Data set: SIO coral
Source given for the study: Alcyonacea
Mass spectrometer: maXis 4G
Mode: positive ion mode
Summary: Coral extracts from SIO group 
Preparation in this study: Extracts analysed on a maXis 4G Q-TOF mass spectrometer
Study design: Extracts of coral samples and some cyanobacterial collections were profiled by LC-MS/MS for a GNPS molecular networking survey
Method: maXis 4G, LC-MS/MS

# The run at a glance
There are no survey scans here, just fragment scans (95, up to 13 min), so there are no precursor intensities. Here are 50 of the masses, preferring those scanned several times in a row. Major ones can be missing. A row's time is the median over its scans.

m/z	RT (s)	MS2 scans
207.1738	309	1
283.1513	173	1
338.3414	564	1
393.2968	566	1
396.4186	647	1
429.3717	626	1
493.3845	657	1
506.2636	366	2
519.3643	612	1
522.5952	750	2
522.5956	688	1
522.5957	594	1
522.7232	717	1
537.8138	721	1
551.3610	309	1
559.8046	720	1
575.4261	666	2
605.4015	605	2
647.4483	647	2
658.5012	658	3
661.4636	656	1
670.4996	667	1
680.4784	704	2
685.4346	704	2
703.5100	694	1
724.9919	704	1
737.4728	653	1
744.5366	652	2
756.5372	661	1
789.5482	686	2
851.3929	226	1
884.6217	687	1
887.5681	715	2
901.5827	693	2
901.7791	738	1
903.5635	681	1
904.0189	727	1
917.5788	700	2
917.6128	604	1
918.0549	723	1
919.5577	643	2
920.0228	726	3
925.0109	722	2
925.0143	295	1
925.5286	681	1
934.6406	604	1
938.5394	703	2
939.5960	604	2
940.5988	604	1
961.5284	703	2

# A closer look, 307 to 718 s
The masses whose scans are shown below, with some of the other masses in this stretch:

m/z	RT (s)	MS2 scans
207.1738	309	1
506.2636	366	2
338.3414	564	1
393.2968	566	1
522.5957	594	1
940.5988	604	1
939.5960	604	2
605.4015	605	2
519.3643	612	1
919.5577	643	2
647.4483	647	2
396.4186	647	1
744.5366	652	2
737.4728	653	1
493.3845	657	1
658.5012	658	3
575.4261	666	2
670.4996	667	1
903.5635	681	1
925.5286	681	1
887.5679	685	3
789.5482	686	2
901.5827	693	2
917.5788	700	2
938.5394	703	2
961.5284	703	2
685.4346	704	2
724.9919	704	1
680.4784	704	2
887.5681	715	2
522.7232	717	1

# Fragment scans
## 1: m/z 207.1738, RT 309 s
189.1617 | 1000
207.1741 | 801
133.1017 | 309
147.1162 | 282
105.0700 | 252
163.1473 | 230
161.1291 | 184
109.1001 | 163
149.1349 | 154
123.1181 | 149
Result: Best ion formula, uncertain: C14H23O+. The call may need more than this one scan.

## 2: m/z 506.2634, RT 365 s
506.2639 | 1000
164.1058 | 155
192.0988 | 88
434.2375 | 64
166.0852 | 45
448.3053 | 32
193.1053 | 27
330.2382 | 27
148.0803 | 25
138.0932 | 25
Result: Best ion formula, uncertain: C29H36N3O5+. This scan alone may not settle the call.

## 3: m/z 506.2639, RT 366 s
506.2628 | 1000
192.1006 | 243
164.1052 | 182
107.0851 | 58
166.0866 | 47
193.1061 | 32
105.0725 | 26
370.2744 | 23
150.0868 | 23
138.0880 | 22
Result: Ion C29H36N3O5+, likely [M+H]+ of C29H35N3O5; structure open. (p = 0.87).
Assigned peaks:
506.2628 precursor
192.1006 C11H14NO2+
166.0866 C9H12NO2+
150.0868 C4H12N3O3+
107.0851 C8H11+

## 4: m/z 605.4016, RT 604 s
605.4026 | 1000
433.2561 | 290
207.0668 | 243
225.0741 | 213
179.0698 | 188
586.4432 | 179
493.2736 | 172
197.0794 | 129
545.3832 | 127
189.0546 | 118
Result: Best ion formula, uncertain: C33H58NaO8+. (p = 0.67).
Assigned peaks:
605.4026 precursor
545.3832 C33H53O6+
493.2736 C25H42NaO8+
433.2561 C23H38NaO6+
225.0741 C11H13O5+
197.0794 C10H13O4+
189.0546 C11H9O3+
179.0698 C10H11O3+

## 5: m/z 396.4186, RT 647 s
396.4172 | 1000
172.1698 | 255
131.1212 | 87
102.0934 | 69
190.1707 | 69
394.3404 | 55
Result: [M+H]+ of C26H53NO; a weak lead is N-hexadecyldecanamide, CCCCCCCCCCCCCCCCNC(=O)CCCCCCCCC or something close to it.

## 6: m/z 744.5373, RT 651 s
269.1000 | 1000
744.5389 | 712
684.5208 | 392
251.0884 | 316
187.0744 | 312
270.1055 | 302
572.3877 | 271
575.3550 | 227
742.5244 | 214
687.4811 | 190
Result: Formula: undetermined. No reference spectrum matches.

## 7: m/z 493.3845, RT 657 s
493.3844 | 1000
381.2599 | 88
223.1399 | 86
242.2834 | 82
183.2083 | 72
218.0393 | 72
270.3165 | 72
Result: Best ion formula, uncertain: C28H54NaO5+. This scan alone may not settle the call.

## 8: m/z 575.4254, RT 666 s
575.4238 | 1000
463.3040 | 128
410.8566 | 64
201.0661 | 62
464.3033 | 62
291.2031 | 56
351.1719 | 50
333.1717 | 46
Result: Best ion formula, uncertain: C33H60NaO6+. This scan alone may not settle the call.

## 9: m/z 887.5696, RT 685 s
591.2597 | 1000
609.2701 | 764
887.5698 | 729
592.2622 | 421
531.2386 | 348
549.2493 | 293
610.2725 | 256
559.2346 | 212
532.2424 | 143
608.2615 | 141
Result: Best ion formula, uncertain: C55H75N4O6+. This scan alone may not settle the call. (p = 0.71).
Assigned peaks:
887.5698 precursor
609.2701 C35H37N4O6+
608.2615 C35H36N4O6+•
591.2597 C35H35N4O5+
559.2346 C34H31N4O4+
549.2493 C33H33N4O4+
531.2386 C33H31N4O3+
Ranked candidates for C55H74N4O6 [M+H]+:
Bacteriochlorophyll B, CC=C1c2cc3[nH]c4c(c3C)C(=O)C(C(=O)OC)c4c3nc(cc4[nH]c(cc(n2)C1C)c(C(C)=O)c4C)C(C)C3CCC(=O)OCC=C(C)CCCC(C)CCCC(C)CCCC(C)C 0.12
C=Cc1c2[nH]c(c1C)C=C1NC(=C3c4[nH]c(c(C)c4C(=O)C3C(=O)OC)C=c3[nH]c(c(C=O)c3CC)=C2)C(CCC(=O)OCC=C(C)CCCC(C)CCCC(C)CCCC(C)C)C1C 0.04
C=Cc1c(=CO)c2cc3nc(c4c5nc(cc6[nH]c(cc1[nH]2)c(C)c6CC)=C(C)C5=C(O)C4C(=O)OC)C(CCC(=O)OCC=C(C)CCCC(C)CCCC(C)CCCC(C)C)C3C 0.03
none of these 0.81

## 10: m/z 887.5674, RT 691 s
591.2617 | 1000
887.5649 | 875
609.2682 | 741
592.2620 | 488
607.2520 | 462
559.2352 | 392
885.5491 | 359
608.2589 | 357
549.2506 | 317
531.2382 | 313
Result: Best ion formula, uncertain: C55H75N4O6+. This scan alone may not settle the call. (p = 0.75).
Assigned peaks:
887.5649 precursor
609.2682 C35H37N4O6+
608.2589 C35H36N4O6+•
607.2520 C35H35N4O6+
591.2617 C37H37NO6+•
559.2352 C34H31N4O4+
549.2506 C33H33N4O4+
531.2382 C33H31N4O3+
Ranked candidates for C55H74N4O6 [M+H]+:
Bacteriochlorophyll B, CC=C1c2cc3[nH]c4c(c3C)C(=O)C(C(=O)OC)c4c3nc(cc4[nH]c(cc(n2)C1C)c(C(C)=O)c4C)C(C)C3CCC(=O)OCC=C(C)CCCC(C)CCCC(C)CCCC(C)C 0.14
C=Cc1c2[nH]c(c1C)C=C1NC(=C3c4[nH]c(c(C)c4C(=O)C3C(=O)OC)C=c3[nH]c(c(C=O)c3CC)=C2)C(CCC(=O)OCC=C(C)CCCC(C)CCCC(C)CCCC(C)C)C1C 0.05
C=Cc1c(=CO)c2cc3nc(c4c5nc(cc6[nH]c(cc1[nH]2)c(C)c6CC)=C(C)C5=C(O)C4C(=O)OC)C(CCC(=O)OCC=C(C)CCCC(C)CCCC(C)CCCC(C)C)C3C 0.03
none of these 0.78

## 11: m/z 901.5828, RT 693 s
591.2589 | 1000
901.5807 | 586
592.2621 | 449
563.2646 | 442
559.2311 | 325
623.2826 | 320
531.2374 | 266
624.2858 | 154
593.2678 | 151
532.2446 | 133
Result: Best ion formula, uncertain: C56H77N4O6+. This scan alone may not settle the call. (p = 0.73).
Assigned peaks:
901.5807 precursor
623.2826 C36H39N4O6+
591.2589 C35H35N4O5+
563.2646 C34H35N4O4+
559.2311 C34H31N4O4+
531.2374 C33H31N4O3+
Ranked candidates for C56H76N4O6 [M+H]+:
C=CC1=C(C)C2=NC1=CC1=NC(=CC3=C(C)C4=C(O)C(OC)(C(=O)OC)C(=C5NC(=C2)C(C)C5CCC(=O)OCC=C(C)CCCC(C)CCCC(C)CCCC(C)C)C4=N3)C(CC)=C1C 0.12
none of these 0.88

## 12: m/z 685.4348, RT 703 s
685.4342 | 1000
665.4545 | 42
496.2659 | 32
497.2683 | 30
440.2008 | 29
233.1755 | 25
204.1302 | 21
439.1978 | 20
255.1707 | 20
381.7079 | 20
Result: Best ion formula, uncertain: C42H63NaO4P+. This ion alone may not settle the call.

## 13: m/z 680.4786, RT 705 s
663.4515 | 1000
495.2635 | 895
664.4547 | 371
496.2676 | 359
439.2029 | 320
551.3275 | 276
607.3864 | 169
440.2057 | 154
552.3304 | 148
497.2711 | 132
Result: [M+NH4]+ of C42H63O4P, probably Tris(2,4-di-tert-butylphenyl)phosphate, CC(C)(C)c1ccc(OP(=O)(Oc2ccc(C(C)(C)C)cc2C(C)(C)C)Oc2ccc(C(C)(C)C)cc2C(C)(C)C)c(C(C)(C)C)c1. (p = 0.83).
Assigned peaks:
663.4515 C42H64O4P+ loss of NH3
607.3864 C38H56O4P+ loss of C4H11N
551.3275 C34H48O4P+
495.2635 C30H40O4P+
439.2029 C26H32O4P+
Ranked candidates for C42H63O4P [M+NH4]+:
Tris(2,4-di-tert-butylphenyl)phosphate, CC(C)(C)c1ccc(OP(=O)(Oc2ccc(C(C)(C)C)cc2C(C)(C)C)Oc2ccc(C(C)(C)C)cc2C(C)(C)C)c(C(C)(C)C)c1 0.83
none of these 0.17

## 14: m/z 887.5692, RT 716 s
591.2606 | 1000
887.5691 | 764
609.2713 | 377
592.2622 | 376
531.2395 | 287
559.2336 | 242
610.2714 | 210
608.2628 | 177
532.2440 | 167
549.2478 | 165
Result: Best ion formula, uncertain: C55H75N4O6+. This scan alone may not settle the call. (p = 0.68).
Assigned peaks:
887.5691 precursor
609.2713 C35H37N4O6+
608.2628 C35H36N4O6+•
591.2606 C35H35N4O5+
559.2336 C34H31N4O4+
549.2478 C33H33N4O4+
531.2395 C33H31N4O3+
Ranked candidates for C55H74N4O6 [M+H]+:
Bacteriochlorophyll B, CC=C1c2cc3[nH]c4c(c3C)C(=O)C(C(=O)OC)c4c3nc(cc4[nH]c(cc(n2)C1C)c(C(C)=O)c4C)C(C)C3CCC(=O)OCC=C(C)CCCC(C)CCCC(C)CCCC(C)C 0.24
C=Cc1c2[nH]c(c1C)C=C1NC(=C3c4[nH]c(c(C)c4C(=O)C3C(=O)OC)C=c3[nH]c(c(C=O)c3CC)=C2)C(CCC(=O)OCC=C(C)CCCC(C)CCCC(C)CCCC(C)C)C1C 0.03
none of these 0.73

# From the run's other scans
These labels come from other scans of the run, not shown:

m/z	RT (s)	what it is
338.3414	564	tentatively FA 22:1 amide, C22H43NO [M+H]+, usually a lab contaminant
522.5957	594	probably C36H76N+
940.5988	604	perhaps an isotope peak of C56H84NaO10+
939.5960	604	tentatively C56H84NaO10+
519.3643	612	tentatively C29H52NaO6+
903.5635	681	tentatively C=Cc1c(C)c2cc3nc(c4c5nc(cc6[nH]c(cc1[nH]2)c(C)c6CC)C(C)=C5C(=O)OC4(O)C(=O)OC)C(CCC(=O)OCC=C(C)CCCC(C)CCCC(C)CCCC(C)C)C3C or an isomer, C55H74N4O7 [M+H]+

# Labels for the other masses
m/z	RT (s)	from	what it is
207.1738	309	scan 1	tentatively C14H23O+
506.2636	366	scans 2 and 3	probably C29H35N3O5 [M+H]+
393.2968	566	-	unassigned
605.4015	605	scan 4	tentatively C33H58NaO8+
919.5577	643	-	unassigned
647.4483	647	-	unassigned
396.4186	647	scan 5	tentatively N-hexadecyldecanamide or an isomer, C26H53NO [M+H]+
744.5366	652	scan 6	unassigned
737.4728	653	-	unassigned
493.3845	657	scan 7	tentatively C28H54NaO5+
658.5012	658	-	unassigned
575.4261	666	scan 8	tentatively C33H60NaO6+
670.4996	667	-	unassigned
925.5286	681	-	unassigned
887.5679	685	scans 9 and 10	tentatively C55H75N4O6+
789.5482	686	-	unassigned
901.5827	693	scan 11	tentatively C56H77N4O6+
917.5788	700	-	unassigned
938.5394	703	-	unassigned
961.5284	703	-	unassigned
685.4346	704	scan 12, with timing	probably [M+Na]+ of the molecule that gives 680.4784 (likely Tris(2,4-di-tert-butylphenyl)phosphate), usually a lab contaminant
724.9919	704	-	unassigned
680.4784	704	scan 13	likely Tris(2,4-di-tert-butylphenyl)phosphate, C42H63O4P [M+NH4]+, usually a lab contaminant
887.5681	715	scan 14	tentatively C55H75N4O6+
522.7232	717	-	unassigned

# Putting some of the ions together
- At 704 s, 2 masses probably come from one molecule, likely Tris(2,4-di-tert-butylphenyl)phosphate (C42H63O4P), usually a lab contaminant: 680.4784 [M+NH4]+ and 685.4346 [M+Na]+.